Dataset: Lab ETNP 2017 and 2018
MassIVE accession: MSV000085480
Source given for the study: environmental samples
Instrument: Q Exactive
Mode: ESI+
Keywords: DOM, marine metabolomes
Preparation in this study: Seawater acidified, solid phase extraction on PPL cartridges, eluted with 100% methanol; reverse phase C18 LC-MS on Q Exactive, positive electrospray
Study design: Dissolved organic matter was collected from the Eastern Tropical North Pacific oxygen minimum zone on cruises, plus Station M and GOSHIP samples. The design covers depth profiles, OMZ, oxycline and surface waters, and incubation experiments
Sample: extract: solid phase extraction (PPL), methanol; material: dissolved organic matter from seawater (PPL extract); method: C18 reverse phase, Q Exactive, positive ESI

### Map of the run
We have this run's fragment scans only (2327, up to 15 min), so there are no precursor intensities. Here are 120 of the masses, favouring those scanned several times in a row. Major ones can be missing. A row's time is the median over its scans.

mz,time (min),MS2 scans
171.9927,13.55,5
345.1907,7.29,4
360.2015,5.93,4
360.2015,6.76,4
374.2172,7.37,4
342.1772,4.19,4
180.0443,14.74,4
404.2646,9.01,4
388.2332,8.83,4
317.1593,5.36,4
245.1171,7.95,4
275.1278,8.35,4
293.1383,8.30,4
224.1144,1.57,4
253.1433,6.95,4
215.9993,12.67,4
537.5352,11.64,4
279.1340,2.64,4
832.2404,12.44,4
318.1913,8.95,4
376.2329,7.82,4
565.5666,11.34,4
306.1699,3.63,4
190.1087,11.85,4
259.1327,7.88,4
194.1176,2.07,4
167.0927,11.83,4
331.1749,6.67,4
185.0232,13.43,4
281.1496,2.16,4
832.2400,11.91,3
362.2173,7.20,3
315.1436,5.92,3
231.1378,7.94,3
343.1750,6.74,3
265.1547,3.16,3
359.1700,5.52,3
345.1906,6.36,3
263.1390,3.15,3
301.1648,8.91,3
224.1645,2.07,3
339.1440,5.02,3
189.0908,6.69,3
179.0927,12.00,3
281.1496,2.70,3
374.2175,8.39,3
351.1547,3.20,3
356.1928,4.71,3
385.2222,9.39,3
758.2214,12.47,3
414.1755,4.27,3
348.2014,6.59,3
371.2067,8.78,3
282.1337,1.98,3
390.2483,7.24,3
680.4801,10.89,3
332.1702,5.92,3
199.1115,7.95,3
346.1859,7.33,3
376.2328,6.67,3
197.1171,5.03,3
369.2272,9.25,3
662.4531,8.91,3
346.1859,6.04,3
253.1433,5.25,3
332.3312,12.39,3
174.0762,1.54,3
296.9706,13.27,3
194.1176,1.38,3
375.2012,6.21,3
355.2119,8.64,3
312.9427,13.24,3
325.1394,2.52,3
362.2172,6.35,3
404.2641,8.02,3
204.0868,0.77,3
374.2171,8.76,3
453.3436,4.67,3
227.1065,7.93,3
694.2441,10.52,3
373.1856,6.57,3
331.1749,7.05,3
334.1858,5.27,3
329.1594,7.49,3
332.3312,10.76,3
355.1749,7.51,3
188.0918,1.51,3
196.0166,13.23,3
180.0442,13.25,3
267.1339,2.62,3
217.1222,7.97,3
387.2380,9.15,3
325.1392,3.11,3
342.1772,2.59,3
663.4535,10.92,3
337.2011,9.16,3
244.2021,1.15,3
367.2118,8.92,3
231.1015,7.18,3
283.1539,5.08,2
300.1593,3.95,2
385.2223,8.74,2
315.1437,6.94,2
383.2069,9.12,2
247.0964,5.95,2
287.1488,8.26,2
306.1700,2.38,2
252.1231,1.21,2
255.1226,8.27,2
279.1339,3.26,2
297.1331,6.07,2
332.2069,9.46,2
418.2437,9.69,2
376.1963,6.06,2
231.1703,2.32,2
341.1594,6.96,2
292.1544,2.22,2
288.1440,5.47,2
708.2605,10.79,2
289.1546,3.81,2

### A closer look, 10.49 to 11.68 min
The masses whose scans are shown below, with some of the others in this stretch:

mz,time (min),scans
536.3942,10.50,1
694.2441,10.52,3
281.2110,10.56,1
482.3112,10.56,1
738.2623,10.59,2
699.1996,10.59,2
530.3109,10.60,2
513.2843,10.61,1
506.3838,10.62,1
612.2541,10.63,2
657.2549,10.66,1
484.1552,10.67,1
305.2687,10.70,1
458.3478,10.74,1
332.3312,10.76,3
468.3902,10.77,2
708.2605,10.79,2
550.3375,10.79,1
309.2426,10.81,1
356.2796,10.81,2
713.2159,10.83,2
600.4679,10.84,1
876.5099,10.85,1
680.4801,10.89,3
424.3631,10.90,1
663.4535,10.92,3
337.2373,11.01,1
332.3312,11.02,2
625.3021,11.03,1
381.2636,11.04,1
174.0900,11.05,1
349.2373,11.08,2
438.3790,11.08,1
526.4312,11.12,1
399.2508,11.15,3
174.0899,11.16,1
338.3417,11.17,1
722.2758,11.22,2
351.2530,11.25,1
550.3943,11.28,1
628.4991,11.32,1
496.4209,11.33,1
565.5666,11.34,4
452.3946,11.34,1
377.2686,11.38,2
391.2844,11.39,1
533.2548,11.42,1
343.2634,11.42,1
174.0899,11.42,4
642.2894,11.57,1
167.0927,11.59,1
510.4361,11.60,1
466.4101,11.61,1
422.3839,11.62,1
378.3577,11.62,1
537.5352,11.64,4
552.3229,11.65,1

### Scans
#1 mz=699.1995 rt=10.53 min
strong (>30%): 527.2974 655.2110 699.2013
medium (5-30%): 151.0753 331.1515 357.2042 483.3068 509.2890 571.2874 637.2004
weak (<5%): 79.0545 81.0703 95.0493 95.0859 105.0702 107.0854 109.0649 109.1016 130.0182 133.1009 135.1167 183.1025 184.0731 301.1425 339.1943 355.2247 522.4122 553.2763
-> Precursor loses CO2 to 655.2110. Low-mass fragments fit 151.0753 C9H11O2+, 135.1167 C10H15+, 133.1009 C10H13+, 109.1016 C8H13+, 109.0649 C7H9O+, 107.0854 C8H11+, 105.0702 C8H9+, 95.0859 C7H11+, 95.0493 C6H7O+, 81.0703 C6H9+, 79.0545 C6H7+. No confident formula. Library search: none.

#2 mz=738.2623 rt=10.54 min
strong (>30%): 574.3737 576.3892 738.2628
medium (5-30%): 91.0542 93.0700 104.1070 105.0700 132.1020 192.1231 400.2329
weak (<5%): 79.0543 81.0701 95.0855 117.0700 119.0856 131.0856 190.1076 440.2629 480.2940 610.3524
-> Low-mass fragments fit 132.1020 C6H14NO2+, 105.0700 C8H9+, 104.1070 C5H14NO+, 93.0700 C7H9+, 91.0542 C7H7+. No confident formula. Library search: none.

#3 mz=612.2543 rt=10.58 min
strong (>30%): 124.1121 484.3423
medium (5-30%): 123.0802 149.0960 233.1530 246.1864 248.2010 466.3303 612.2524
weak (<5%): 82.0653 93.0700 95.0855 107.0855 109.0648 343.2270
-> Low-mass fragments fit 149.0960 C10H13O+, 124.1121 C8H14N+, 123.0802 C8H11O+. No confident formula. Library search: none.

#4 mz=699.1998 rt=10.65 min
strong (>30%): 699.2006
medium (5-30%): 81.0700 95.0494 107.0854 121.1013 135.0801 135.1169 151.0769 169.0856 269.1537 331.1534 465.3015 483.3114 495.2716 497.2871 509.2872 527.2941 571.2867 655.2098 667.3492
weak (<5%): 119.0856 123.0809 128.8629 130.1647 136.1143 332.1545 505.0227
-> Precursor loses CO2 to 655.2098. Low-mass fragments fit 135.1169 C10H15+, 135.0801 C9H11O+, 123.0809 C8H11O+, 121.1013 C9H13+, 119.0856 C9H11+, 107.0854 C8H11+, 95.0494 C6H7O+, 81.0700 C6H9+. No confident formula. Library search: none.

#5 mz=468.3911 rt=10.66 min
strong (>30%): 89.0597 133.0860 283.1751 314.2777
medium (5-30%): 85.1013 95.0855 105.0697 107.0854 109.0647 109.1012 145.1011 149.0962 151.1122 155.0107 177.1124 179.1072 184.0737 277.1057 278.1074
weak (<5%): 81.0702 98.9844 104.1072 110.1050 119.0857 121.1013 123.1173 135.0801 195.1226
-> C24H54NO7+; most likely C24H50O7 as [M+NH4]+. No structure assigned. Class: Organooxygen compounds.
Peak assignments: 81.0702 C6H9+ | 85.1013 C6H13+ | 95.0855 C7H11+ | 105.0697 C8H9+ | 107.0854 C8H11+ | 109.0647 C7H9O+ | 109.1012 C8H13+ | 119.0857 C9H11+ | 121.1013 C9H13+ | 123.1173 C9H15+ | 135.0801 C9H11O+ | 145.1011 C11H13+ | 149.0962 C10H13O+ | 151.1122 C10H15O+ | 179.1072 C11H15O2+ | 195.1226 C8H19O5+ | 283.1751 C12H27O7+
Chance of each structure for C24H50O7 [M+NH4]+: Hexaethylene glycol monododecyl ether, CCCCCCCCCCCCOCCOCCOCCOCCOCCOCCO (0.46) | not listed (0.54)

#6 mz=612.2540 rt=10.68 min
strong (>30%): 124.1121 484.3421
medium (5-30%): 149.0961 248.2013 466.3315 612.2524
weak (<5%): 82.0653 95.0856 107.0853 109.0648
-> Low-mass fragments fit 149.0961 C10H13O+, 124.1121 C8H14N+. No confident formula. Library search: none.

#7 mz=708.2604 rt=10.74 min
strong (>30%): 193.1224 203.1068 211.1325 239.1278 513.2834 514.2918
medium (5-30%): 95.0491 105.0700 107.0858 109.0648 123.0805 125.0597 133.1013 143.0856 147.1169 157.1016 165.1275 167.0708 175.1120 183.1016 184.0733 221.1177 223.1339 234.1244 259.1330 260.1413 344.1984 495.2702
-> Low-mass fragments fit 167.0708 C9H11O3+, 165.1275 C11H17O+, 157.1016 C12H13+, 147.1169 C11H15+, 143.0856 C11H11+, 133.1013 C10H13+, 125.0597 C7H9O2+, 123.0805 C8H11O+, 109.0648 C7H9O+, 107.0858 C8H11+, 105.0700 C8H9+, 95.0491 C6H7O+. Tentative formulas, best first: C32H42N3O15+, score 0.25. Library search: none.

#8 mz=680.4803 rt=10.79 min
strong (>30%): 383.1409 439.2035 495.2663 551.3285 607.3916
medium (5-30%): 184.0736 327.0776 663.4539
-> [M+NH4]+ of C42H63O4P; best candidate, uncertain: Tris(2,4-di-tert-butylphenyl)phosphate, CC(C)(C)c1ccc(OP(=O)(Oc2ccc(C(C)(C)C)cc2C(C)(C)C)Oc2ccc(C(C)(C)C)cc2C(C)(C)C)c(C(C)(C)C)c1. Class: Organic phosphoric acids and derivatives.
Peak assignments: 184.0736 C5H15NO4P+ | 327.0776 C18H16O4P+ | 383.1409 C22H24O4P+ | 439.2035 C26H32O4P+ | 495.2663 C30H40O4P+ | 551.3285 C34H48O4P+ | 607.3916 C38H56O4P+ | 663.4539 C42H64O4P+
Chance of each structure for C42H63O4P [M+NH4]+: Tris(2,4-di-tert-butylphenyl)phosphate, CC(C)(C)c1ccc(OP(=O)(Oc2ccc(C(C)(C)C)cc2C(C)(C)C)Oc2ccc(C(C)(C)C)cc2C(C)(C)C)c(C(C)(C)C)c1 (0.66) | not listed (0.34)

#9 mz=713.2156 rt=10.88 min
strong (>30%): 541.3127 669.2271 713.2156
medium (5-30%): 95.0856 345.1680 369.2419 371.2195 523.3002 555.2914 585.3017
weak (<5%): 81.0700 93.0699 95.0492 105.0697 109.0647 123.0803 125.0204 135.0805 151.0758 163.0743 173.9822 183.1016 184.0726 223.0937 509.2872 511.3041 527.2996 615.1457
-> Precursor loses CO2 to 669.2271. Low-mass fragments fit 151.0758 C9H11O2+, 135.0805 C9H11O+, 123.0803 C8H11O+, 109.0647 C7H9O+, 105.0697 C8H9+, 95.0856 C7H11+, 95.0492 C6H7O+, 93.0699 C7H9+, 81.0700 C6H9+. No confident formula. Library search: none.

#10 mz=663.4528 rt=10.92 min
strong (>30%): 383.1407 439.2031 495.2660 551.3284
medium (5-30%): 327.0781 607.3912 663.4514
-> Appears at about the same time as scan 8, and the two masses fit one molecule, C42H63O4P, as [M+NH4]+ there and [M+H]+ here. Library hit: Tris(2,4-di-tert-butylphenyl)phosphate; C42H63O4P; [M+H]+; CC(C)(C)c1ccc(OP(=O)(Oc2ccc(C(C)(C)C)cc2C(C)(C)C)Oc2ccc(C(C)(C)C)cc2C(C)(C)C)c(C(C)(C)C)c1. Belongs to Organic phosphoric acids and derivatives.
Peak assignments: 383.1407 C22H24O4P+ | 439.2031 C26H32O4P+ | 495.2660 C30H40O4P+ | 551.3284 C34H48O4P+ | 607.3912 C38H56O4P+ | 663.4514 precursor

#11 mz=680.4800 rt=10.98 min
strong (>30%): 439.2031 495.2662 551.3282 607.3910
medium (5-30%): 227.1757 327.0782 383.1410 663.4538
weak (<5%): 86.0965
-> Appears at about the same time as scan 10, and together they fit one molecule, C42H63O4P, as [M+H]+ there and [M+NH4]+ here. [M+NH4]+ of C42H63O4P, probably Tris(2,4-di-tert-butylphenyl)phosphate, CC(C)(C)c1ccc(OP(=O)(Oc2ccc(C(C)(C)C)cc2C(C)(C)C)Oc2ccc(C(C)(C)C)cc2C(C)(C)C)c(C(C)(C)C)c1. Class: Organic phosphoric acids and derivatives.
Peak assignments: 327.0782 C18H16O4P+ | 383.1410 C22H24O4P+ | 439.2031 C26H32O4P+ | 495.2662 C30H40O4P+ | 551.3282 C34H48O4P+ | 607.3910 C38H56O4P+ | 663.4538 C42H64O4P+
Chance of each structure for C42H63O4P [M+NH4]+: Tris(2,4-di-tert-butylphenyl)phosphate, CC(C)(C)c1ccc(OP(=O)(Oc2ccc(C(C)(C)C)cc2C(C)(C)C)Oc2ccc(C(C)(C)C)cc2C(C)(C)C)c(C(C)(C)C)c1 (0.82) | not listed (0.18)

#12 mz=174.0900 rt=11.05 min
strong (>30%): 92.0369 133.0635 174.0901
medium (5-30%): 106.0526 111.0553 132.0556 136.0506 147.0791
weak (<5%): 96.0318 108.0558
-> Low-mass fragments fit 132.0556 C7H6N3+. No confident formula. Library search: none.

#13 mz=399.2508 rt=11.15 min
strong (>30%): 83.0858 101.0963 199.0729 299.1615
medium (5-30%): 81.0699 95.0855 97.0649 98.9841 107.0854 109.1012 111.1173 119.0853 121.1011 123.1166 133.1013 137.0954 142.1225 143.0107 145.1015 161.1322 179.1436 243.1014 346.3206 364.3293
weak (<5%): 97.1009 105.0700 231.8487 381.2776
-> [M+H]+ of C18H39O7P, probably Tri(butoxyethyl)phosphate, CCCCOCCOP(=O)(OCCOCCCC)OCCOCCCC. Class: Organic phosphoric acids and derivatives.
Peak assignments: 81.0699 C6H9+ | 83.0858 C6H11+ | 95.0855 C7H11+ | 97.0649 C6H9O+ | 97.1009 C7H13+ | 98.9841 H4O4P+ | 101.0963 C6H13O+ (*CCOCCCC) | 105.0700 C8H9+ | 107.0854 C8H11+ | 109.1012 C8H13+ | 111.1173 C8H15+ | 119.0853 C9H11+ | 121.1011 C9H13+ | 123.1166 C9H15+ | 133.1013 C10H13+ | 137.0954 C9H13O+ | 143.0107 C2H8O5P+ | 145.1015 C11H13+ | 161.1322 C12H17+ | 179.1436 C12H19O+ | 199.0729 C6H16O5P+ | 299.1615 C12H28O6P+ (*OP(=O)(OCCOCCCC)OCCOCCCC)
Chance of each structure for C18H39O7P [M+H]+: Tri(butoxyethyl)phosphate, CCCCOCCOP(=O)(OCCOCCCC)OCCOCCCC (0.87) | not listed (0.13)

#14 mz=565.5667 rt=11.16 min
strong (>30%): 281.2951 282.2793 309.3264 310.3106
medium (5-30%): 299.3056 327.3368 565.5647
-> Likely N-[2-(hexadecanoylamino)ethyl]octadecanamide, CCCCCCCCCCCCCCCCCC(=O)NCCNC(=O)CCCCCCCCCCCCCCC or a close isomer (C36H72N2O2, [M+H]+). Class: Fatty Acyls.
Peak assignments: 281.2951 C18H37N2+ | 282.2793 C18H36NO+ | 299.3056 C18H39N2O+ | 309.3264 C20H41N2+ | 310.3106 C20H40NO+ | 327.3368 C20H43N2O+ | 565.5647 precursor

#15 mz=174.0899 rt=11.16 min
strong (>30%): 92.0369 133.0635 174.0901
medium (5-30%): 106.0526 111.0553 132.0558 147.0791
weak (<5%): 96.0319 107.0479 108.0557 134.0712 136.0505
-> Low-mass fragments fit 132.0558 C7H6N3+. No confident formula. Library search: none.

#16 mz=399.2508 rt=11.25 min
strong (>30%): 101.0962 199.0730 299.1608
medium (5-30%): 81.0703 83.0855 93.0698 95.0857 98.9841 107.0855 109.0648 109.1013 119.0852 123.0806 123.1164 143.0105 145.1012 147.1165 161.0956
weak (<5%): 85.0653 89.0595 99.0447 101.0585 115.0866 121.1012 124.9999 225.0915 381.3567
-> [M+H]+ of C18H39O7P, probably Tri(butoxyethyl)phosphate, CCCCOCCOP(=O)(OCCOCCCC)OCCOCCCC. Class: Organic phosphoric acids and derivatives.
Peak assignments: 81.0703 C6H9+ | 83.0855 C6H11+ | 85.0653 C5H9O+ | 93.0698 C7H9+ | 95.0857 C7H11+ | 98.9841 H4O4P+ | 99.0447 C5H7O2+ | 101.0962 C6H13O+ (*CCOCCCC) | 107.0855 C8H11+ | 109.0648 C7H9O+ | 109.1013 C8H13+ | 119.0852 C9H11+ | 121.1012 C9H13+ | 123.0806 C8H11O+ | 123.1164 C9H15+ | 124.9999 C2H6O4P+ | 143.0105 C2H8O5P+ | 145.1012 C11H13+ | 147.1165 C11H15+ | 161.0956 C11H13O+ | 199.0730 C6H16O5P+
Chance of each structure for C18H39O7P [M+H]+: Tri(butoxyethyl)phosphate, CCCCOCCOP(=O)(OCCOCCCC)OCCOCCCC (0.87) | not listed (0.13)

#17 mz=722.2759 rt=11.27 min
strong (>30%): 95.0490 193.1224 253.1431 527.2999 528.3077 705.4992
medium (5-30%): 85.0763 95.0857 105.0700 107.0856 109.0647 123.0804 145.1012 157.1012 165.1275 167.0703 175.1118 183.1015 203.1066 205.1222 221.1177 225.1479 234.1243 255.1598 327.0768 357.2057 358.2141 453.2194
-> Low-mass fragments fit 167.0703 C9H11O3+, 165.1275 C11H17O+, 157.1012 C12H13+, 145.1012 C11H13+, 123.0804 C8H11O+, 109.0647 C7H9O+, 107.0856 C8H11+, 105.0700 C8H9+, 95.0857 C7H11+, 95.0490 C6H7O+, 85.0763 C4H9N2+. No confident formula. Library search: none.

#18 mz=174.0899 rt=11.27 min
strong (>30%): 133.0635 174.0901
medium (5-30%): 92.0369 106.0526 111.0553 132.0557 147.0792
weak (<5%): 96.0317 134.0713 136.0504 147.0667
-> Low-mass fragments fit 132.0557 C7H6N3+. No confident formula. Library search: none.

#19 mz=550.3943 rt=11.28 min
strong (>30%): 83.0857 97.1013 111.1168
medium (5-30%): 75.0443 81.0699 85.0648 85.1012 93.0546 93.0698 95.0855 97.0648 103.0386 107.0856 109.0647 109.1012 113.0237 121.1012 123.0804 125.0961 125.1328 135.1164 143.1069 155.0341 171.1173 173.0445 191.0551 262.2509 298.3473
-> Tentative formulas, best first: C28H56NO9+, score 0.76. The first would be C28H52O9 as [M+NH4]+. Under C28H56NO9+: peaks explained: 298.3473 C20H44N+, 191.0551 C7H11O6+, 173.0445 C7H9O5+, 171.1173 C13H15+, 155.0341 C7H7O4+, 143.1069 C8H15O2+, 135.1164 C10H15+, 125.1328 C9H17+, 125.0961 C8H13O+, 123.0804 C8H11O+, 121.1012 C9H13+, 113.0237 C5H5O3+, 111.1168 C8H15+, 109.1012 C8H13+, 109.0647 C7H9O+, 107.0856 C8H11+, 103.0386 C4H7O3+, 97.1013 C7H13+, 97.0648 C6H9O+, 95.0855 C7H11+, 93.0698 C7H9+, 93.0546 C3H9O3+, 85.1012 C6H13+, 85.0648 C5H9O+, 83.0857 C6H11+, 81.0699 C6H9+, 75.0443 C3H7O2+. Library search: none.

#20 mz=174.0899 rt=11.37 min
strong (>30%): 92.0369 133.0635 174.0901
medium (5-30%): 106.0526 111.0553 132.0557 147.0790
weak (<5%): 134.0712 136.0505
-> Low-mass fragments fit 132.0557 C7H6N3+. No confident formula. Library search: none.

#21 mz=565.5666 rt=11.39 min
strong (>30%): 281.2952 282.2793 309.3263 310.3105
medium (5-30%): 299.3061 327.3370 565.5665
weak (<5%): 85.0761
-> Likely N-[2-(hexadecanoylamino)ethyl]octadecanamide, CCCCCCCCCCCCCCCCCC(=O)NCCNC(=O)CCCCCCCCCCCCCCC or a close isomer (C36H72N2O2, [M+H]+). Class: Fatty Acyls.
Peak assignments: 281.2952 C18H37N2+ | 282.2793 C18H36NO+ | 299.3061 C18H39N2O+ | 309.3263 C20H41N2+ | 310.3105 C20H40NO+ | 327.3370 C20H43N2O+ | 565.5665 precursor

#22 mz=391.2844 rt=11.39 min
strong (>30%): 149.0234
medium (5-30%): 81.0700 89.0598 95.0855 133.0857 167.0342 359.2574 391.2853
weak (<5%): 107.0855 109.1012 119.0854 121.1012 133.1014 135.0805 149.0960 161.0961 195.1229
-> C24H39O4+; most likely C24H38O4 as [M+H]+. No structure assigned.
Peak assignments: 81.0700 C6H9+ | 95.0855 C7H11+ | 109.1012 C8H13+ | 119.0854 C9H11+ | 121.1012 C9H13+ | 149.0234 C8H5O3+ | 167.0342 C8H7O4+ | 359.2574 C23H35O3+ | 391.2853 precursor
Chance of each structure for C24H38O4 [M+H]+: dimethyl docosa-10,12-diynedioate, COC(=O)CCCCCCCCC#CC#CCCCCCCCCC(=O)OC (0.06) | C=C1CC23CCC4C(C)(COC(C)=O)CCCC4(C)C2CCC1(OCOC)C3 (0.04) | not listed (0.90)

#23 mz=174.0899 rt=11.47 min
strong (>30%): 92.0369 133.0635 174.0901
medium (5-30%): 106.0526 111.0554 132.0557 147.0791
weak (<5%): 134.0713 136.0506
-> Low-mass fragments fit 132.0557 C7H6N3+. No confident formula. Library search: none.

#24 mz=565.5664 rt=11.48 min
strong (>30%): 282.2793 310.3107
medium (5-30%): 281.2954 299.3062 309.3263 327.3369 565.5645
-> Likely N-[2-(hexadecanoylamino)ethyl]octadecanamide, CCCCCCCCCCCCCCCCCC(=O)NCCNC(=O)CCCCCCCCCCCCCCC or a close isomer (C36H72N2O2, [M+H]+). Class: Fatty Acyls.
Peak assignments: 281.2954 C18H37N2+ | 282.2793 C18H36NO+ | 299.3062 C18H39N2O+ | 309.3263 C20H41N2+ | 310.3107 C20H40NO+ | 327.3369 C20H43N2O+ | 565.5645 precursor

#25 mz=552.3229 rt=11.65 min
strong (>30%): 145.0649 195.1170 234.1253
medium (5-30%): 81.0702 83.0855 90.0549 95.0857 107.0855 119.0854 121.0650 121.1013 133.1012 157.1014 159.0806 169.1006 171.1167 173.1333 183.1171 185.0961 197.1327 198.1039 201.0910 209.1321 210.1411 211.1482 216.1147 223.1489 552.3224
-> Low-mass fragments fit 171.1167 C13H15+, 157.1014 C12H13+, 133.1012 C10H13+, 121.1013 C9H13+, 121.0650 C8H9O+, 119.0854 C9H11+, 107.0855 C8H11+, 95.0857 C7H11+, 90.0549 C3H8NO2+, 83.0855 C6H11+, 81.0702 C6H9+. No confident formula. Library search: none.

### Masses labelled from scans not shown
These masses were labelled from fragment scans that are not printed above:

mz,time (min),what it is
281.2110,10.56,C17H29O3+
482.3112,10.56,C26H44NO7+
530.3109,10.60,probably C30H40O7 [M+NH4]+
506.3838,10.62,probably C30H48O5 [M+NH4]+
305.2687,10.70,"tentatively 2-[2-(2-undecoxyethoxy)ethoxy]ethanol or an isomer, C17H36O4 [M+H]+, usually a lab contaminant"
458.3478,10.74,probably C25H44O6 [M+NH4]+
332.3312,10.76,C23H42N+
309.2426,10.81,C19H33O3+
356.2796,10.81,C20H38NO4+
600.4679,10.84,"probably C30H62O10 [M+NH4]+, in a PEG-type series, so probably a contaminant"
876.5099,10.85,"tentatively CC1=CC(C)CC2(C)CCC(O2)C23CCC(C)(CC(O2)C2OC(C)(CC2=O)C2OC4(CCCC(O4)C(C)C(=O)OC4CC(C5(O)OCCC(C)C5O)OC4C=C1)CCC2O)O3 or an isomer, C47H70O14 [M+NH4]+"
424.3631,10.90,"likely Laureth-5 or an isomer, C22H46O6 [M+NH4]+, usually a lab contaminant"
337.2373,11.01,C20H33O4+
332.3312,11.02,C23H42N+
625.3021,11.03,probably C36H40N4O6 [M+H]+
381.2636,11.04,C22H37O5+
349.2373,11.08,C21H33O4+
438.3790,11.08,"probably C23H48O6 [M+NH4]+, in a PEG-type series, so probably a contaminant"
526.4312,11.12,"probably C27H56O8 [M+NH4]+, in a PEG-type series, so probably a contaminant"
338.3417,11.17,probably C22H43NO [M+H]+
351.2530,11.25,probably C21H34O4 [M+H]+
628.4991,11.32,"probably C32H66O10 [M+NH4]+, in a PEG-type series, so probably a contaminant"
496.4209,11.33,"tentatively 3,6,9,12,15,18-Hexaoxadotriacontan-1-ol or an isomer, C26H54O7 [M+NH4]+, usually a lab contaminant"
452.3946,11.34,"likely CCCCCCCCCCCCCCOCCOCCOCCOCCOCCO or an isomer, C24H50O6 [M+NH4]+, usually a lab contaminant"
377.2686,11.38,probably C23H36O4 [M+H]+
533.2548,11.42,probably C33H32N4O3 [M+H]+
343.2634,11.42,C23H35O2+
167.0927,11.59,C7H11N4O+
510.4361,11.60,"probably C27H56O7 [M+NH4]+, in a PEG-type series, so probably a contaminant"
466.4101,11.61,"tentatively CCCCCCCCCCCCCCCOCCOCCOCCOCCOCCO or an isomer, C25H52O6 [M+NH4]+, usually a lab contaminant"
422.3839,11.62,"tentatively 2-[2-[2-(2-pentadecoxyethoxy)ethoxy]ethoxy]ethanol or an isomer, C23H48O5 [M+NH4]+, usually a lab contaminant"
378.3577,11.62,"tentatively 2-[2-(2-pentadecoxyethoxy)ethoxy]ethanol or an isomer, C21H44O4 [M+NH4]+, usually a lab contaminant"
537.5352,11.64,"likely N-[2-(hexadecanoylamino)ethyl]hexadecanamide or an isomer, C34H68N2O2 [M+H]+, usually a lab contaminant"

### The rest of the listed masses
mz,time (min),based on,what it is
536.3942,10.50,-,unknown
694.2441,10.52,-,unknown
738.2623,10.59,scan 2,unknown
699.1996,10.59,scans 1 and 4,unknown
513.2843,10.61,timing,probably [M+H]+ of the molecule that gives 530.3109 (C30H40O7)
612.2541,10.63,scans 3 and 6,unknown
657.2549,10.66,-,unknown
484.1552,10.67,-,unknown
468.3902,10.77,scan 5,"probably C24H50O7 [M+NH4]+, in a PEG-type series, so probably a contaminant"
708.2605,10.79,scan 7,unknown
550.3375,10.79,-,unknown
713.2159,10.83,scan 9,unknown
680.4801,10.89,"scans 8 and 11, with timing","probably [M+NH4]+ of the molecule that gives 663.4535 (putatively Tris(2,4-di-tert-butylphenyl)phosphate), usually a lab contaminant"
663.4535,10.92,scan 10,"putatively Tris(2,4-di-tert-butylphenyl)phosphate, C42H63O4P [M+H]+, usually a lab contaminant"
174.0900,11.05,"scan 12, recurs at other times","unknown (perhaps background, or a peak's tail)"
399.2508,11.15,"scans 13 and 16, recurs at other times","likely Tri(butoxyethyl)phosphate, C18H39O7P [M+H]+, usually a lab contaminant (perhaps background, or a peak's tail)"
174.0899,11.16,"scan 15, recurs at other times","unknown (perhaps background, or a peak's tail)"
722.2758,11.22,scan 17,unknown
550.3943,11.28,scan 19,unknown
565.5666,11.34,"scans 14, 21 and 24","likely N-[2-(hexadecanoylamino)ethyl]octadecanamide or an isomer, C36H72N2O2 [M+H]+, usually a lab contaminant"
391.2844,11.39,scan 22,probably C24H38O4 [M+H]+
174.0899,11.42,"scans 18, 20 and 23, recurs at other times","unknown (perhaps background, or a peak's tail)"
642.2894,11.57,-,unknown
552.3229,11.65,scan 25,unknown

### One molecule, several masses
- At 10.60 min, 2 masses probably come from one molecule, C30H40O7: 530.3109 [M+NH4]+ and 513.2843 [M+H]+.
- At 10.92 min, 2 masses probably come from one molecule, putatively Tris(2,4-di-tert-butylphenyl)phosphate (C42H63O4P), usually a lab contaminant: 663.4535 [M+H]+ and 680.4801 [M+NH4]+.